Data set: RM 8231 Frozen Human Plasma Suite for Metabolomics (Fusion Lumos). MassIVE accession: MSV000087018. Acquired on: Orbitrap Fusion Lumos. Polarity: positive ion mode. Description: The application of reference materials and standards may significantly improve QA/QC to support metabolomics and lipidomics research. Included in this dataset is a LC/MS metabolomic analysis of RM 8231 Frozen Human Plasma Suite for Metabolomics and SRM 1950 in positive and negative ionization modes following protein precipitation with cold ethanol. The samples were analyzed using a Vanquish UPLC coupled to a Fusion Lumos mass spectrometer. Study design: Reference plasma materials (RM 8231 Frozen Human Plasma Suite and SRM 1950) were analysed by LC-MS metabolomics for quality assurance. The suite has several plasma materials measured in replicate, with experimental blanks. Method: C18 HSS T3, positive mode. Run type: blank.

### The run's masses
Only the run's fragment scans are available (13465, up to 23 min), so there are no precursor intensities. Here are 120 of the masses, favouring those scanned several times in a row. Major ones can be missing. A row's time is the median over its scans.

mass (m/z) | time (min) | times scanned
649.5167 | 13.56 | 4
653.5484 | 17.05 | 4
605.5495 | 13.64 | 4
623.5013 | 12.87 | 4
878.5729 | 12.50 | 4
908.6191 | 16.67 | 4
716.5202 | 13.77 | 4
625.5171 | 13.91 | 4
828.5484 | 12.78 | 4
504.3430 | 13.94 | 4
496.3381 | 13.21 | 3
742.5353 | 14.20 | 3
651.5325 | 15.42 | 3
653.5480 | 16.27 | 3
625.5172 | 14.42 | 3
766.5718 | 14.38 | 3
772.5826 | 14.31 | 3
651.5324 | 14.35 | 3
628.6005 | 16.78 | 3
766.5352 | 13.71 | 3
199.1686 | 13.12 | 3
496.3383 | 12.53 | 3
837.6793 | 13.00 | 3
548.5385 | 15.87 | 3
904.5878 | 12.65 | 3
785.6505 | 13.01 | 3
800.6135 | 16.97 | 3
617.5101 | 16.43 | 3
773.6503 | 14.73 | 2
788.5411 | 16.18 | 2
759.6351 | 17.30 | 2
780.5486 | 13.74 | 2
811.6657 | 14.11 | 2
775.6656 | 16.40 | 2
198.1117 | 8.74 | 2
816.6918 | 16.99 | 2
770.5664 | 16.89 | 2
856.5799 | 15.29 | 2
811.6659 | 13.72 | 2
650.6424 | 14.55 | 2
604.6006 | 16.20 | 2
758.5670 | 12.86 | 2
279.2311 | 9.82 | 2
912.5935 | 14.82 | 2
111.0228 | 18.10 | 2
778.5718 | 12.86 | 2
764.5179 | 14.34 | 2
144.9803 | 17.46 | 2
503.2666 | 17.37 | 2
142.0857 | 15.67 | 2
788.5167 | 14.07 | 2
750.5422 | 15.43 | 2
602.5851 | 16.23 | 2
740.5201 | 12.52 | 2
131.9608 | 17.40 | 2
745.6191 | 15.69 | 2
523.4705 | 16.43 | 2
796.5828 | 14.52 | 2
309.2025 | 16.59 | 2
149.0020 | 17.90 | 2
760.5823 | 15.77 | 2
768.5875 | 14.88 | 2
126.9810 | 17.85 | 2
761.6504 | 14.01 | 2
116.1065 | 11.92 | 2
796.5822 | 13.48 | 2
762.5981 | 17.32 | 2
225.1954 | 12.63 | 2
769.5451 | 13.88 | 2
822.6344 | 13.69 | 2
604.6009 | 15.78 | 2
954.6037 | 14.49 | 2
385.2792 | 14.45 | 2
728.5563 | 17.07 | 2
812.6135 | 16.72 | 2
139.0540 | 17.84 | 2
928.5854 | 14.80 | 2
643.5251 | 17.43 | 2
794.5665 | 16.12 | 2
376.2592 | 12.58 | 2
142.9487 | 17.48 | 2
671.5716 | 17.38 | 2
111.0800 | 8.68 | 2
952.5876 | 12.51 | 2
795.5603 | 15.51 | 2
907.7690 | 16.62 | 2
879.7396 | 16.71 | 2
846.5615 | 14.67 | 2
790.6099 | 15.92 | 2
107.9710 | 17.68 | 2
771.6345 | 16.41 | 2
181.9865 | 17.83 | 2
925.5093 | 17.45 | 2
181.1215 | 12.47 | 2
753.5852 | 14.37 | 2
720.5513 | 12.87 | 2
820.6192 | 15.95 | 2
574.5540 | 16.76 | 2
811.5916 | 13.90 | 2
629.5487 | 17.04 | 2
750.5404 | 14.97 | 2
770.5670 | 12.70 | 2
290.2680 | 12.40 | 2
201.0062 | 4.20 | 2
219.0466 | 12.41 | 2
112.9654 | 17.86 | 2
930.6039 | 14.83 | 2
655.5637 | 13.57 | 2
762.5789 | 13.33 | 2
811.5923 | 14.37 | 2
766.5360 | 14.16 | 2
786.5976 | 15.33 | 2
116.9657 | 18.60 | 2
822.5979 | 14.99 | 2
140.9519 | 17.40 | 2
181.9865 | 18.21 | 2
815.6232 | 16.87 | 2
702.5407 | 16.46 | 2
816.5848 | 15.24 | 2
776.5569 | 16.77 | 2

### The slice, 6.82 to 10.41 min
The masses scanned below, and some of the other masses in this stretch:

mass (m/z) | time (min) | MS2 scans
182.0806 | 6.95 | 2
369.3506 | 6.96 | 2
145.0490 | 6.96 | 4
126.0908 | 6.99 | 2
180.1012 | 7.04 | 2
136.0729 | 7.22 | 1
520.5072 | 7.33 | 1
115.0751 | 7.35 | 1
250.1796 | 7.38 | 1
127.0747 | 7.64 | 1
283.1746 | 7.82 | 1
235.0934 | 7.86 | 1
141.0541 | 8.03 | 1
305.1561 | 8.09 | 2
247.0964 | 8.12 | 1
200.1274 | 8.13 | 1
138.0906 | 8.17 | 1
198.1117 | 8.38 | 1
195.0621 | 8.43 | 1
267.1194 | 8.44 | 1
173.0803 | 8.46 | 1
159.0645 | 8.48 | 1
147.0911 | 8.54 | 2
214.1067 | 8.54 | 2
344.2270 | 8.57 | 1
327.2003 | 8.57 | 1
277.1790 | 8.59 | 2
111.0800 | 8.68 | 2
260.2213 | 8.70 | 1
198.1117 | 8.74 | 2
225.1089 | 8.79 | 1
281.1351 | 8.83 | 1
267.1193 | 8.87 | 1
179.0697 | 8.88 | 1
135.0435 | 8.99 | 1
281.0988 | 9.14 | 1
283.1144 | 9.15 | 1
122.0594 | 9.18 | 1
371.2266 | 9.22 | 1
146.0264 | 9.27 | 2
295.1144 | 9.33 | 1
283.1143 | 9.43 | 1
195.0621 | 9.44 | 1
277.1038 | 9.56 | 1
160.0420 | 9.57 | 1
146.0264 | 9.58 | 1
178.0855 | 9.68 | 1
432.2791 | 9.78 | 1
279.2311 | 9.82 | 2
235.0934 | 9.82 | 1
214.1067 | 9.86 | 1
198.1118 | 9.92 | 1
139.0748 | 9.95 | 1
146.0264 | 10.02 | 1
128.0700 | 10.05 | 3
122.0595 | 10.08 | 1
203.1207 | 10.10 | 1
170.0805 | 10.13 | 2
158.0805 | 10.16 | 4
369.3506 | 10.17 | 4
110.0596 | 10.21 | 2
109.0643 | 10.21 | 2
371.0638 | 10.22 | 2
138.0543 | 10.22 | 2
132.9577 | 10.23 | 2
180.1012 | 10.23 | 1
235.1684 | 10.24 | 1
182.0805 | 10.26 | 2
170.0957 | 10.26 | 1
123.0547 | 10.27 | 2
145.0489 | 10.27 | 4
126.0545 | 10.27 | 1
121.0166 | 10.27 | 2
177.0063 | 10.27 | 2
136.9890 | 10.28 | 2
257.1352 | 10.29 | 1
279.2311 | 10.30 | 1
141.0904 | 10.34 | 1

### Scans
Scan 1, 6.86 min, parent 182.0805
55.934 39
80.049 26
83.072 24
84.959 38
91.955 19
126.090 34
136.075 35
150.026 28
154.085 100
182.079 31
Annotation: Composition C9H12NO3+; not identified further.
Peak assignments: 80.049 C5H6N+; 126.090 C7H12NO+ (loss of C2O2); 136.075 C8H10NO+ (loss of CH2O2); 154.085 C8H12NO2+ (loss of CO); 182.079 C9H12NO3+ precursor

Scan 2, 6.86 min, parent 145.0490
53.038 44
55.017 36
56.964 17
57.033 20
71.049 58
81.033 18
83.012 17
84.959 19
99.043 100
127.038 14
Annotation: Composition C6H9O4+; not identified further.
Peak assignments: 53.038 C4H5+ (loss of C2H4O4); 55.017 C3H3O+ (loss of C3H6O3); 57.033 C3H5O+ (loss of C3H4O3); 71.049 C4H7O+ (loss of C2H2O3); 81.033 C5H5O+ (loss of CH2O2 + H2O); 83.012 C4H3O2+ (loss of C2H6O2); 99.043 C5H7O2+ (loss of CH2O2); 127.038 C6H7O3+ (loss of H2O)

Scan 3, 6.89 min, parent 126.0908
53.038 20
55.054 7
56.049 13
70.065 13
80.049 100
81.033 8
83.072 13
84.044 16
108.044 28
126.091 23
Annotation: Composition C7H12NO+; not identified further.
Peak assignments: 53.038 C4H5+ (loss of C3H7NO); 55.054 C4H7+ (loss of C3H5NO); 56.049 C3H6N+ (loss of C4H6O); 70.065 C4H8N+ (loss of C3H4O); 80.049 C5H6N+ (loss of C2H6O); 81.033 C5H5O+ (loss of C2H7N); 84.044 C4H6NO+ (loss of C3H6); 126.091 C7H12NO+ precursor

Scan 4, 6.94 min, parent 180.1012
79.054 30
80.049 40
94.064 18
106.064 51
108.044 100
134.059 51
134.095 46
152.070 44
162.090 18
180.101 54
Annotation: Composition C10H14NO2+; not identified further.
Peak assignments: 79.054 C6H7+; 80.049 C5H6N+; 94.064 C6H8N+ (loss of C4H6O2); 106.064 C7H8N+ (loss of C3H6O2); 108.044 C6H6NO+ (loss of C4H8O); 134.059 C8H8NO+ (loss of C2H6O); 134.095 C9H12N+ (loss of CH2O2); 152.070 C8H10NO2+ (loss of C2H4); 162.090 C10H12NO+ (loss of H2O); 180.101 C10H14NO2+ precursor

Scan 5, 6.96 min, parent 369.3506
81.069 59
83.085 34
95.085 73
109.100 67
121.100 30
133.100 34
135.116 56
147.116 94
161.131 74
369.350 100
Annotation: Composition C27H45+; not identified further. Likely class: Steroids and steroid derivatives.
Peak assignments: 81.069 C6H9+; 83.085 C6H11+; 95.085 C7H11+; 109.100 C8H13+; 121.100 C9H13+; 133.100 C10H13+; 135.116 C10H15+; 147.116 C11H15+; 161.131 C12H17+; 369.350 C27H45+ precursor

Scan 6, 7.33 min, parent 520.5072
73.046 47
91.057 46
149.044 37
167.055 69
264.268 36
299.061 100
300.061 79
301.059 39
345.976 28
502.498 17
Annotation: Cer 18:1;O2/16:0, C34H67NO3, [M+H-H2O]+; ceramide by its class-specific fragments. Double-bond positions are not determined.

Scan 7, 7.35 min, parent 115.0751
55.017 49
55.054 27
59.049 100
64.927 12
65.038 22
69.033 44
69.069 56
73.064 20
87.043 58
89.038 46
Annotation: Likely formula C6H10O2 ([M+H]+, ion C6H11O2+).
Peak assignments: 55.017 C3H3O+ (loss of C3H8O); 55.054 C4H7+ (loss of C2H4O2); 59.049 C3H7O+ (loss of C3H4O); 65.038 C5H5+; 69.033 C4H5O+ (loss of C2H6O); 69.069 C5H9+ (loss of CH2O2); 73.064 C4H9O+ (loss of C2H2O); 87.043 C4H7O2+ (loss of C2H4)
Structure candidates for C6H10O2 [M+H]+, most likely first: 13% 5-Hexanolide, CC1CCCC(=O)O1; 9% 3-hexenoic acid, CCC=CCC(=O)O; 5% 2,2-dimethyl-3-butenoic acid, C=CC(C)(C)C(=O)O; 4% 4-Methyl-3-pentenoic acid, CC(C)=CCC(=O)O; 69% other

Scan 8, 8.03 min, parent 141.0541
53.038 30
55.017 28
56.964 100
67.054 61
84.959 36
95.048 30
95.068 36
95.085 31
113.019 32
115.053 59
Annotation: Ion formula probably C7H9O3+.

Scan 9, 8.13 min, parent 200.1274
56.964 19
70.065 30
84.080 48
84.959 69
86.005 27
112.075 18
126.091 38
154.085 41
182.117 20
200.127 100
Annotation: Composition C10H18NO3+; not identified further.
Peak assignments: 70.065 C4H8N+; 84.080 C5H10N+; 112.075 C6H10NO+ (loss of C4H8O2); 126.091 C7H12NO+ (loss of C3H6O2); 154.085 C8H12NO2+ (loss of C2H6O); 182.117 C10H16NO2+ (loss of H2O); 200.127 C10H18NO3+ precursor

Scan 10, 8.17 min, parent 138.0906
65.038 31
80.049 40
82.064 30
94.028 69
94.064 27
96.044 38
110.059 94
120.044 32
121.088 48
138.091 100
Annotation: Composition C8H12NO+; not identified further.
Peak assignments: 65.038 C5H5+ (loss of C3H7NO); 80.049 C5H6N+ (loss of C3H6O); 82.064 C5H8N+ (loss of C3H4O); 94.028 C5H4NO+ (loss of C3H8); 94.064 C6H8N+ (loss of C2H4O); 96.044 C5H6NO+ (loss of C3H6); 110.059 C6H8NO+ (loss of C2H4); 121.088 C8H11N+•; 138.091 C8H12NO+ precursor

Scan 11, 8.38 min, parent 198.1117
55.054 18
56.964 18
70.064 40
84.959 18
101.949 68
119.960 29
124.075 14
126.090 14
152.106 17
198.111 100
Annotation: Composition C10H16NO3+; not identified further.
Peak assignments: 55.054 C4H7+; 70.064 C4H8N+; 124.075 C7H10NO+ (loss of C3H6O2); 126.090 C7H12NO+ (loss of C3H4O2); 152.106 C9H14NO+ (loss of CH2O2); 198.111 C10H16NO3+ precursor

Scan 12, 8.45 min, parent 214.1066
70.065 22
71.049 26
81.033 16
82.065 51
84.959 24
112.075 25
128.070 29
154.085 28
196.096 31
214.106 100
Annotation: Composition C10H16NO4+; not identified further.
Peak assignments: 70.065 C4H8N+; 71.049 C4H7O+; 81.033 C5H5O+; 82.065 C5H8N+; 112.075 C6H10NO+; 128.070 C6H10NO2+ (loss of C4H6O2); 154.085 C8H12NO2+ (loss of C2H4O2); 196.096 C10H14NO3+ (loss of H2O); 214.106 C10H16NO4+ precursor

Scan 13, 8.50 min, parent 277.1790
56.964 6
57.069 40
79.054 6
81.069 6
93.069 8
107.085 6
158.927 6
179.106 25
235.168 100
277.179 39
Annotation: Composition C17H25O3+; not identified further.
Peak assignments: 57.069 C4H9+; 79.054 C6H7+; 81.069 C6H9+; 93.069 C7H9+; 107.085 C8H11+; 179.106 C11H15O2+ (loss of C6H10O); 235.168 C15H23O2+ (loss of C2H2O); 277.179 C17H25O3+ precursor

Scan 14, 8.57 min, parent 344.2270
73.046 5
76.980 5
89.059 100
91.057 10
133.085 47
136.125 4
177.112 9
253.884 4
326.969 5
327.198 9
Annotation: heptaethylene glycol, OCCOCCOCCOCCOCCOCCOCCO; C14H30O8, [M+NH4]+. No standard was run. Likely class: Organooxygen compounds.
Peak assignments: 89.059 C4H9O2+ from *CCOCCO; 133.085 C6H13O3+ from *CCOCCOCCO; 177.112 C8H17O4+ from *CCOCCOCCOCCO
Structure candidates for C14H30O8 [M+NH4]+, most likely first: 93% heptaethylene glycol, OCCOCCOCCOCCOCCOCCOCCO; 7% other

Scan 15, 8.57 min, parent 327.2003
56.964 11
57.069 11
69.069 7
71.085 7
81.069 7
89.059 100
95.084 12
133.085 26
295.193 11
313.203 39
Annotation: Appears at about the same time as scan 14, and together they fit one molecule, C14H30O8, as [M+NH4]+ there and [M+H]+ here. [M+H]+ of C14H30O8, probably heptaethylene glycol, OCCOCCOCCOCCOCCOCCOCCO. Likely class: Organooxygen compounds.
Peak assignments: 57.069 C4H9+; 69.069 C5H9+; 71.085 C5H11+; 81.069 C6H9+; 89.059 C4H9O2+ from *CCOCCO; 95.084 C7H11+; 133.085 C6H13O3+ from *CCOCCOCCO
Structure candidates for C14H30O8 [M+H]+, most likely first: 84% heptaethylene glycol, OCCOCCOCCOCCOCCOCCOCCO; 16% other

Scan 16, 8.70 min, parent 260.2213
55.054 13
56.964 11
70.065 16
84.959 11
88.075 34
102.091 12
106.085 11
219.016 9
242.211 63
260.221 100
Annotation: Composition C14H30NO3+; not identified further.
Peak assignments: 55.054 C4H7+; 242.211 C14H28NO2+ (loss of H2O); 260.221 C14H30NO3+ precursor

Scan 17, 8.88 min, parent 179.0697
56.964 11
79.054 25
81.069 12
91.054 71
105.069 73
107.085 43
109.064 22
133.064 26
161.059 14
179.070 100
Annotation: Composition C10H11O3+; not identified further.
Peak assignments: 79.054 C6H7+; 81.069 C6H9+ (loss of C4H2O3); 91.054 C7H7+ (loss of C3H4O3); 105.069 C8H9+ (loss of C2H2O3); 107.085 C8H11+ (loss of C2O3); 109.064 C7H9O+ (loss of C3H2O2); 133.064 C9H9O+ (loss of CH2O2); 161.059 C10H9O2+ (loss of H2O); 179.070 C10H11O3+ precursor

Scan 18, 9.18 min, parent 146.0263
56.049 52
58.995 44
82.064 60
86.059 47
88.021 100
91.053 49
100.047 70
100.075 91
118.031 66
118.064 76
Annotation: Ion formula probably C5H8NO2S+. The call may need more than this one scan.
Peak assignments: 56.049 C3H6N+ (loss of C2H2O2S); 58.995 C2H3S+ (loss of C3H5NO2); 82.064 C5H8N+ (loss of O2S); 86.059 C4H8NO+ (loss of COS); 88.021 C3H6NS+ (loss of C2H2O2); 118.031 C4H8NOS+ (loss of CO)
Structure candidates for C5H7NO2S [M+H]+, most likely first: 7% 2-oxo-2-(1,3-thiazolidin-4-yl)acetaldehyde, O=CC(=O)C1CSCN1; 5% 2-oxo-2-(1,3-thiazolidin-5-yl)acetaldehyde, O=CC(=O)C1CNCS1; 88% other

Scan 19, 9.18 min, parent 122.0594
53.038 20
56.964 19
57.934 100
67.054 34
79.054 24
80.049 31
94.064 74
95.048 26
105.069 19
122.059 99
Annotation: Composition C7H8NO+; not identified further.
Peak assignments: 53.038 C4H5+ (loss of C3H3NO); 67.054 C5H7+ (loss of C2HNO); 79.054 C6H7+ (loss of HNCO); 80.049 C5H6N+ (loss of C2H2O); 94.064 C6H8N+ (loss of CO); 95.048 C6H7O+ (loss of HCN); 122.059 C7H8NO+ precursor

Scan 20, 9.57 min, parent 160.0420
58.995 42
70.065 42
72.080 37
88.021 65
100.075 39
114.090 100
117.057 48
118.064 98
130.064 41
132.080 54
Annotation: Composition C6H10NO2S+; not identified further.
Peak assignments: 58.995 C2H3S+; 70.065 C4H8N+ (loss of C2H2O2S); 72.080 C4H10N+ (loss of C2O2S); 88.021 C3H6NS+ (loss of C3H4O2); 100.075 C5H10NO+ (loss of COS)

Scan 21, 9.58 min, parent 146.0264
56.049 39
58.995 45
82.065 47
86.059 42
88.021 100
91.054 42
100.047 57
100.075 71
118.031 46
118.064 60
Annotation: Likely formula C5H7NO2S ([M+H]+, ion C5H8NO2S+).
Peak assignments: 56.049 C3H6N+ (loss of C2H2O2S); 58.995 C2H3S+ (loss of C3H5NO2); 82.065 C5H8N+ (loss of O2S); 86.059 C4H8NO+ (loss of COS); 88.021 C3H6NS+ (loss of C2H2O2); 118.031 C4H8NOS+ (loss of CO)
Structure candidates for C5H7NO2S [M+H]+, most likely first: 6% 2-oxo-2-(1,3-thiazolidin-4-yl)acetaldehyde, O=CC(=O)C1CSCN1; 6% 2-oxo-2-(1,3-thiazolidin-5-yl)acetaldehyde, O=CC(=O)C1CNCS1; 88% other

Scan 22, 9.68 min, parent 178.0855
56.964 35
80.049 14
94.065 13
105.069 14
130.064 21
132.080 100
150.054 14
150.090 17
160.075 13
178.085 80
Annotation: Composition C10H12NO2+; not identified further.
Peak assignments: 80.049 C5H6N+ (loss of C5H6O2); 94.065 C6H8N+ (loss of C4H4O2); 105.069 C8H9+ (loss of C2H3NO2); 130.064 C9H8N+ (loss of CH4O2); 132.080 C9H10N+ (loss of CH2O2); 150.054 C8H8NO2+ (loss of C2H4); 150.090 C9H12NO+ (loss of CO); 160.075 C10H10NO+ (loss of H2O); 178.085 C10H12NO2+ precursor

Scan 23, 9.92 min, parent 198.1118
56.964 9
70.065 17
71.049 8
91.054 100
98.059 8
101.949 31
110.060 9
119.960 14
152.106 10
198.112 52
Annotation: Likely formula C10H15NO3 ([M+H]+, ion C10H16NO3+).
Peak assignments: 70.065 C4H8N+; 71.049 C4H7O+; 91.054 C7H7+; 98.059 C5H8NO+; 110.060 C6H8NO+ (loss of C4H8O2); 152.106 C9H14NO+ (loss of CH2O2); 198.112 C10H16NO3+ precursor

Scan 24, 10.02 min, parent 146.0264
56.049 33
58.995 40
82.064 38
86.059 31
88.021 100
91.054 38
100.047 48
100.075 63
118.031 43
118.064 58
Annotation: Likely formula C5H7NO2S ([M+H]+, ion C5H8NO2S+).
Peak assignments: 56.049 C3H6N+ (loss of C2H2O2S); 58.995 C2H3S+ (loss of C3H5NO2); 82.064 C5H8N+ (loss of O2S); 86.059 C4H8NO+ (loss of COS); 88.021 C3H6NS+ (loss of C2H2O2); 118.031 C4H8NOS+ (loss of CO)
Structure candidates for C5H7NO2S [M+H]+, most likely first: 6% 2-oxo-2-(1,3-thiazolidin-4-yl)acetaldehyde, O=CC(=O)C1CSCN1; 6% 2-oxo-2-(1,3-thiazolidin-5-yl)acetaldehyde, O=CC(=O)C1CNCS1; 88% other

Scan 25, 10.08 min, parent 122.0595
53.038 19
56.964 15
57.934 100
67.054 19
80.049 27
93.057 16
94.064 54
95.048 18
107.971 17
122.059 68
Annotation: Composition C7H8NO+; not identified further.
Peak assignments: 53.038 C4H5+ (loss of C3H3NO); 67.054 C5H7+ (loss of C2HNO); 80.049 C5H6N+ (loss of C2H2O); 93.057 C6H7N+•; 94.064 C6H8N+ (loss of CO); 95.048 C6H7O+ (loss of HCN); 122.059 C7H8NO+ precursor

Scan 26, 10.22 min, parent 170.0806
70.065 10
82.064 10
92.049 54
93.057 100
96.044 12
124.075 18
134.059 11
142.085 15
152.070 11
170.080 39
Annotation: Likely formula C8H11NO3 ([M+H]+, ion C8H12NO3+).
Peak assignments: 70.065 C4H8N+; 82.064 C5H8N+ (loss of C3H4O3); 92.049 C6H6N+ (loss of C2H6O3); 93.057 C6H7N+•; 96.044 C5H6NO+ (loss of C3H6O2); 124.075 C7H10NO+ (loss of CH2O2); 134.059 C8H8NO+ (loss of 2 H2O); 142.085 C7H12NO2+ (loss of CO); 152.070 C8H10NO2+ (loss of H2O); 170.080 C8H12NO3+ precursor
Structure candidates for C8H11NO3 [M+H]+, most likely first: 12% pyridoxine, Cc1ncc(CO)c(CO)c1O; 6% 2-hydroxy-1-[1-(2-hydroxyethyl)pyrrol-2-yl]ethanone, O=C(CO)c1cccn1CCO; 4% 7-(hydroxymethyl)-2,3-dihydro-1H-pyrrolizine-1,2-diol, OCc1ccn2c1C(O)C(O)C2; 78% other

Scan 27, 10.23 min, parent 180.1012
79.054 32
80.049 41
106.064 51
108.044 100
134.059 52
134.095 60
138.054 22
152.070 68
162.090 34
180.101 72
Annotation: Composition C10H14NO2+; not identified further.
Peak assignments: 79.054 C6H7+; 80.049 C5H6N+; 106.064 C7H8N+ (loss of C3H6O2); 108.044 C6H6NO+ (loss of C4H8O); 134.059 C8H8NO+ (loss of C2H6O); 134.095 C9H12N+ (loss of CH2O2); 138.054 C7H8NO2+ (loss of C3H6); 152.070 C8H10NO2+ (loss of C2H4); 162.090 C10H12NO+ (loss of H2O); 180.101 C10H14NO2+ precursor

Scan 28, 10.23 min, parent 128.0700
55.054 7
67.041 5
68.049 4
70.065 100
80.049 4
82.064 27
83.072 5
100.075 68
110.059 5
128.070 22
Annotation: Composition C6H10NO2+; not identified further.
Peak assignments: 55.054 C4H7+ (loss of C2H3NO2); 70.065 C4H8N+ (loss of C2H2O2); 82.064 C5H8N+ (loss of CH2O2); 100.075 C5H10NO+ (loss of CO); 110.059 C6H8NO+ (loss of H2O); 128.070 C6H10NO2+ precursor

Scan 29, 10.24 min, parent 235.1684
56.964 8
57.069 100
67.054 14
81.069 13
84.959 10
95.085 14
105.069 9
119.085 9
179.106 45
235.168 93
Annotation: Composition C15H23O2+; not identified further.
Peak assignments: 57.069 C4H9+; 67.054 C5H7+; 81.069 C6H9+; 95.085 C7H11+; 105.069 C8H9+; 119.085 C9H11+; 179.106 C11H15O2+ (loss of C4H8); 235.168 C15H23O2+ precursor

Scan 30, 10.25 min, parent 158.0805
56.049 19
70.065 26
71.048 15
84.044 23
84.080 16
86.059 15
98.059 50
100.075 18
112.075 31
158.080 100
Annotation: Composition C7H12NO3+; not identified further.
Peak assignments: 56.049 C3H6N+; 70.065 C4H8N+ (loss of C3H4O3); 71.048 C4H7O+ (loss of C3H5NO2); 84.044 C4H6NO+ (loss of C3H6O2); 84.080 C5H10N+ (loss of C2H2O3); 86.059 C4H8NO+ (loss of C3H4O2); 98.059 C5H8NO+ (loss of C2H4O2); 100.075 C5H10NO+ (loss of C2H2O2); 112.075 C6H10NO+ (loss of CH2O2); 158.080 C7H12NO3+ precursor

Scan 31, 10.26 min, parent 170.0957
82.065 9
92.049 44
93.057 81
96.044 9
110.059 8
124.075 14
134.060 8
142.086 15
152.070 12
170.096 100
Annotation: Composition C12H12N+; not identified further.
Peak assignments: 82.065 C5H8N+ (loss of C7H4); 92.049 C6H6N+ (loss of C6H6); 93.057 C6H7N+•; 170.096 C12H12N+ precursor

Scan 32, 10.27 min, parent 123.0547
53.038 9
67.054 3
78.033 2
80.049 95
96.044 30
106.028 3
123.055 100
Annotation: Nicotinamide, C6H6N2O, [M+H]+, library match (level 2). SMILES NC(=O)c1cccnc1.
Peak assignments: 53.038 C4H5+ (loss of C2H2N2O); 78.033 C5H4N+ (loss of CH3NO); 80.049 C5H6N+ (loss of HNCO); 96.044 C5H6NO+ (loss of HCN); 106.028 C6H4NO+ (loss of NH3); 123.055 C6H7N2O+ precursor

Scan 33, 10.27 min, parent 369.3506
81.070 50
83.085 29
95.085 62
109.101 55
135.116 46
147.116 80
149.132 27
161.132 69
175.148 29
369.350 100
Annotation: Composition C27H45+; not identified further. Likely class: Steroids and steroid derivatives.
Peak assignments: 81.070 C6H9+; 83.085 C6H11+; 95.085 C7H11+; 109.101 C8H13+; 135.116 C10H15+; 147.116 C11H15+; 149.132 C11H17+; 161.132 C12H17+; 175.148 C13H19+; 369.350 C27H45+ precursor
Structure candidates, most likely first: 18% Cholestan-3-One, CC(C)CCCC(C)C1CCC2C3CCC4CC(=O)CCC4(C)C3CCC12C as [M+H-H2O]+; 7% 5-beta-cholestan-3-beta,6-beta-diol, CC(C)CCCC(C)C1CCC2C3CC(O)C4CC(O)CCC4(C)C3CCC12C as [M+H-2H2O]+; 6% 5beta-cholestane-3alpha,7alpha-diol, CC(C)CCCC(C)C1CCC2C3C(O)CC4CC(O)CCC4(C)C3CCC12C as [M+H-2H2O]+; 6% 5alpha-Hydroxycholesterol, CC(C)CCCC(C)C1CCC2C3CCC4(O)CC(O)CCC4(C)C3CCC12C as [M+H-2H2O]+; 5% CC(C)CCCC(C)C1CCC2C3CCC4CC(O)CC(O)C4(C)C3CCC12C as [M+H-2H2O]+; 58% other

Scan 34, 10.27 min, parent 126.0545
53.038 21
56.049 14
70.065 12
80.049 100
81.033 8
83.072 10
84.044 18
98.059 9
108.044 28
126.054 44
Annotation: Composition C6H8NO2+; not identified further.
Peak assignments: 53.038 C4H5+ (loss of C2H3NO2); 56.049 C3H6N+ (loss of C3H2O2); 70.065 C4H8N+ (loss of C2O2); 80.049 C5H6N+ (loss of CH2O2); 81.033 C5H5O+ (loss of CH3NO); 84.044 C4H6NO+ (loss of C2H2O); 98.059 C5H8NO+ (loss of CO); 108.044 C6H6NO+ (loss of H2O); 126.054 C6H8NO2+ precursor

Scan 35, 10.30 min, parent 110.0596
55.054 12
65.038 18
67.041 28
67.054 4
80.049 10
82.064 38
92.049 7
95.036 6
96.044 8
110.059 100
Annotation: Composition C6H8NO+; not identified further.
Peak assignments: 55.054 C4H7+ (loss of C2HNO); 65.038 C5H5+ (loss of CH3NO); 67.054 C5H7+ (loss of HNCO); 80.049 C5H6N+ (loss of CH2O); 82.064 C5H8N+ (loss of CO); 92.049 C6H6N+ (loss of H2O); 95.036 C5H5NO+•; 96.044 C5H6NO+ (loss of CH2); 110.059 C6H8NO+ precursor

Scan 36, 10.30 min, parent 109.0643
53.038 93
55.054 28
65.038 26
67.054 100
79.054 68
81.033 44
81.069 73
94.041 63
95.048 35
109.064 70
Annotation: Composition C7H9O+; not identified further.
Peak assignments: 53.038 C4H5+ (loss of C3H4O); 55.054 C4H7+ (loss of C3H2O); 65.038 C5H5+ (loss of C2H4O); 67.054 C5H7+ (loss of C2H2O); 79.054 C6H7+ (loss of CH2O); 81.033 C5H5O+ (loss of C2H4); 81.069 C6H9+ (loss of CO); 94.041 C6H6O+•; 95.048 C6H7O+ (loss of CH2); 109.064 C7H9O+ precursor

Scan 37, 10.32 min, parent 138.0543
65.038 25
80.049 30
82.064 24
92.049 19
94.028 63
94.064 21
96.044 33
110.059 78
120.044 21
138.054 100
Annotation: Composition C7H8NO2+; not identified further.
Peak assignments: 65.038 C5H5+ (loss of C2H3NO2); 80.049 C5H6N+ (loss of C2H2O2); 82.064 C5H8N+ (loss of C2O2); 92.049 C6H6N+ (loss of CH2O2); 94.028 C5H4NO+ (loss of C2H4O); 94.064 C6H8N+ (loss of CO2); 96.044 C5H6NO+ (loss of C2H2O); 110.059 C6H8NO+ (loss of CO); 120.044 C7H6NO+ (loss of H2O); 138.054 C7H8NO2+ precursor

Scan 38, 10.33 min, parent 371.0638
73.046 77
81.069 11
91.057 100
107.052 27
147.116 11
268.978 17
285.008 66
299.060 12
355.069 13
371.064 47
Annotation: Likely siloxane background ion.

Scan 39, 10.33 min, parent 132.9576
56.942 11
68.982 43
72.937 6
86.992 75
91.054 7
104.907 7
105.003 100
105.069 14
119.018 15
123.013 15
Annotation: No annotation.

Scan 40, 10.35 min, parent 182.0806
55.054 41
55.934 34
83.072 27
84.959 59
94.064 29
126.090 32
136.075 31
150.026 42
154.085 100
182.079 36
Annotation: Composition C9H12NO3+; not identified further. Another ion of the same compound would help confirm this.
Peak assignments: 55.054 C4H7+; 94.064 C6H8N+ (loss of C3H4O3); 126.090 C7H12NO+ (loss of C2O2); 136.075 C8H10NO+ (loss of CH2O2); 154.085 C8H12NO2+ (loss of CO); 182.079 C9H12NO3+ precursor

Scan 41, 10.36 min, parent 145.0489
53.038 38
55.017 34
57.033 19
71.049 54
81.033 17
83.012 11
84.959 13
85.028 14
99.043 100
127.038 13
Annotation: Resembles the [M+H-H2O]+ spectrum of Monomethyl glutaric acid (COC(=O)CCCC(=O)O, m/z 129.0546); the precursor differs by +O. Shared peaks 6, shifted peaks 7. Ion formula C6H9O4+. The scaffold is a hypothesis.
Peak assignments: 53.038 C4H5+ (loss of C2H4O4); 55.017 C3H3O+ (loss of C3H6O3); 57.033 C3H5O+ (loss of C3H4O3); 71.049 C4H7O+ (loss of C2H2O3); 81.033 C5H5O+ (loss of CH2O2 + H2O); 85.028 C4H5O2+ (loss of C2H4O2); 99.043 C5H7O2+ (loss of CH2O2); 127.038 C6H7O3+ (loss of H2O)

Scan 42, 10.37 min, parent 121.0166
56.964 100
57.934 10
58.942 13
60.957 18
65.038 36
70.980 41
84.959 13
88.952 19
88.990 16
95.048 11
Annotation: Reads as calcium adduct ion (CaC2H9O3+).

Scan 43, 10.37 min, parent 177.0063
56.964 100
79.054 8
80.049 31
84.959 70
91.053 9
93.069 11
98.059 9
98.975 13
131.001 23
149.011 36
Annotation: Reads as calcium adduct ion (CaC4H9O5+).

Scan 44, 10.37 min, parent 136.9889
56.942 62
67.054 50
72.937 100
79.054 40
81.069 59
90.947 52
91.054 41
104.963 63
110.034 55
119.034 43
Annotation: Reads as iron adduct ion (FeC2H9O3+).

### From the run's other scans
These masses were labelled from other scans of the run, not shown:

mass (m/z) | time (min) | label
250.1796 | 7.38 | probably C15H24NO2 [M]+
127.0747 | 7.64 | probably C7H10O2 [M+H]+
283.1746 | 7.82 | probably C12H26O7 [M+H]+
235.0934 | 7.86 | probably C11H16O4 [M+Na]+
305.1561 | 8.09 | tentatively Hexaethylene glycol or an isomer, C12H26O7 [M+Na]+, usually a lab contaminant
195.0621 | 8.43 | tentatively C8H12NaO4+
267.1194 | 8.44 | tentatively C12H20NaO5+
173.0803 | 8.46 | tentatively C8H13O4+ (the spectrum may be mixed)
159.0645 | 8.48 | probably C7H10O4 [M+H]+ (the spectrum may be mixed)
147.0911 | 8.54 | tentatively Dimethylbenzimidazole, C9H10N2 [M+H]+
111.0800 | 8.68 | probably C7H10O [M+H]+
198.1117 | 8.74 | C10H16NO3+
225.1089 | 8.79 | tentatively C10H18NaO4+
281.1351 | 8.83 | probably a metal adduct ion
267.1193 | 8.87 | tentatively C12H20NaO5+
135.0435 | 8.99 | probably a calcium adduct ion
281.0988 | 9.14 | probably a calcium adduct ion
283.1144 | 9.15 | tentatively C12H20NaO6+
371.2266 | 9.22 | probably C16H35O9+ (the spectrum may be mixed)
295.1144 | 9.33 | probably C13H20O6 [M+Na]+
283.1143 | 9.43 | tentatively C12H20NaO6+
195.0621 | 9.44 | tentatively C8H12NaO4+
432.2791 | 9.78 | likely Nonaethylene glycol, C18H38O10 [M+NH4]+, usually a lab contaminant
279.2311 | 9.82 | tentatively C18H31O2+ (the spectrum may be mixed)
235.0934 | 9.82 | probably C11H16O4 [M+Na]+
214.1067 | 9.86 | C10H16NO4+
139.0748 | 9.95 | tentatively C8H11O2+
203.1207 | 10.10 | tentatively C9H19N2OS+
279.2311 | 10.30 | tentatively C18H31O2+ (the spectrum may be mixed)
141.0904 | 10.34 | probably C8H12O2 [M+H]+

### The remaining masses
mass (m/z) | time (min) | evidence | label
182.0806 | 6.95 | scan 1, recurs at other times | C9H12NO3+ (perhaps background, or a peak's tail)
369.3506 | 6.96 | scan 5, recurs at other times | C27H45+ (perhaps background, or a peak's tail)
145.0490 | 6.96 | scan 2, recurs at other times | C6H9O4+ (perhaps background, or a peak's tail)
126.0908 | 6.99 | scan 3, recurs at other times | C7H12NO+ (perhaps background, or a peak's tail)
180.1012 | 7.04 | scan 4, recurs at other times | C10H14NO2+ (perhaps background, or a peak's tail)
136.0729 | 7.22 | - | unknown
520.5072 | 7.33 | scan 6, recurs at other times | Cer 18:1;O2/16:0, C34H67NO3 [M+H-H2O]+ (perhaps background, or a peak's tail)
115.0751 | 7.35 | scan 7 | probably C6H10O2 [M+H]+
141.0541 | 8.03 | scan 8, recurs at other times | tentatively C7H9O3+ (perhaps background, or a peak's tail)
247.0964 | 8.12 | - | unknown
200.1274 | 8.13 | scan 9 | C10H18NO3+
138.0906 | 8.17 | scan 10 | C8H12NO+
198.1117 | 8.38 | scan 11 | C10H16NO3+
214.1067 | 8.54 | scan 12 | C10H16NO4+
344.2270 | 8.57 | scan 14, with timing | probably [M+NH4]+ of the molecule that gives 327.2003 (likely heptaethylene glycol), usually a lab contaminant
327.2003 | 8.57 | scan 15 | likely heptaethylene glycol, C14H30O8 [M+H]+, usually a lab contaminant
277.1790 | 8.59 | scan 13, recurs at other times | C17H25O3+ (perhaps background, or a peak's tail)
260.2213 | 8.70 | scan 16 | C14H30NO3+
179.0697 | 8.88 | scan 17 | C10H11O3+
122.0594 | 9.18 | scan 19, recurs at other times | C7H8NO+ (perhaps background, or a peak's tail)
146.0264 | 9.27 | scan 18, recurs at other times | tentatively C5H8NO2S+ (perhaps background, or a peak's tail)
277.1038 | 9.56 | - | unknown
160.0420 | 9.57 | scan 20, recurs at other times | C6H10NO2S+ (perhaps background, or a peak's tail)
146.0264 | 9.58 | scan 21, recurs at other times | probably C5H7NO2S [M+H]+ (perhaps background, or a peak's tail)
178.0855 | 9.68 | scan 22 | C10H12NO2+
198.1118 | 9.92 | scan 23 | probably C10H15NO3 [M+H]+
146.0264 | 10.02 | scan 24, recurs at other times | probably C5H7NO2S [M+H]+ (perhaps background, or a peak's tail)
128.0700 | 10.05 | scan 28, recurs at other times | C6H10NO2+ (perhaps background, or a peak's tail)
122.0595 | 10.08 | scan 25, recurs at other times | C7H8NO+ (perhaps background, or a peak's tail)
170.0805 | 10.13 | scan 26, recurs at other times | probably C8H11NO3 [M+H]+ (perhaps background, or a peak's tail)
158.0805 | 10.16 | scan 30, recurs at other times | C7H12NO3+ (perhaps background, or a peak's tail)
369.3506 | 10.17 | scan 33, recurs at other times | C27H45+ (perhaps background, or a peak's tail)
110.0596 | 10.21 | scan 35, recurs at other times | C6H8NO+ (perhaps background, or a peak's tail)
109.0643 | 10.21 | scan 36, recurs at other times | C7H9O+ (perhaps background, or a peak's tail)
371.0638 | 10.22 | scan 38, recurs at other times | probably a siloxane background ion (perhaps background, or a peak's tail)
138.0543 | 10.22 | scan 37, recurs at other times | C7H8NO2+ (perhaps background, or a peak's tail)
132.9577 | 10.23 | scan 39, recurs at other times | unknown (perhaps background, or a peak's tail)
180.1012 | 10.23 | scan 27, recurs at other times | C10H14NO2+ (perhaps background, or a peak's tail)
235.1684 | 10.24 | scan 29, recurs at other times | C15H23O2+ (perhaps background, or a peak's tail)
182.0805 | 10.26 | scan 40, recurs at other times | probably C9H12NO3+ (perhaps background, or a peak's tail)
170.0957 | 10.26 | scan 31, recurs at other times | C12H12N+ (perhaps background, or a peak's tail)
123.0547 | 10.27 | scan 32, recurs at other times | putatively Nicotinamide, C6H6N2O [M+H]+ (perhaps background, or a peak's tail)
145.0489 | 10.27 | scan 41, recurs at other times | C6H9O4+ (perhaps background, or a peak's tail)
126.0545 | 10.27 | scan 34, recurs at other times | C6H8NO2+ (perhaps background, or a peak's tail)
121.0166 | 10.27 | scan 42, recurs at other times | probably a calcium adduct ion (perhaps background, or a peak's tail)
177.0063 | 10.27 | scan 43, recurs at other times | probably a calcium adduct ion (perhaps background, or a peak's tail)
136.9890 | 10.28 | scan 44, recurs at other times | probably an iron adduct ion (perhaps background, or a peak's tail)
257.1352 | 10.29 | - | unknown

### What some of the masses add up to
- At 8.57 min, 2 masses probably come from one molecule, likely heptaethylene glycol (C14H30O8), usually a lab contaminant: 327.2003 [M+H]+ and 344.2270 [M+NH4]+.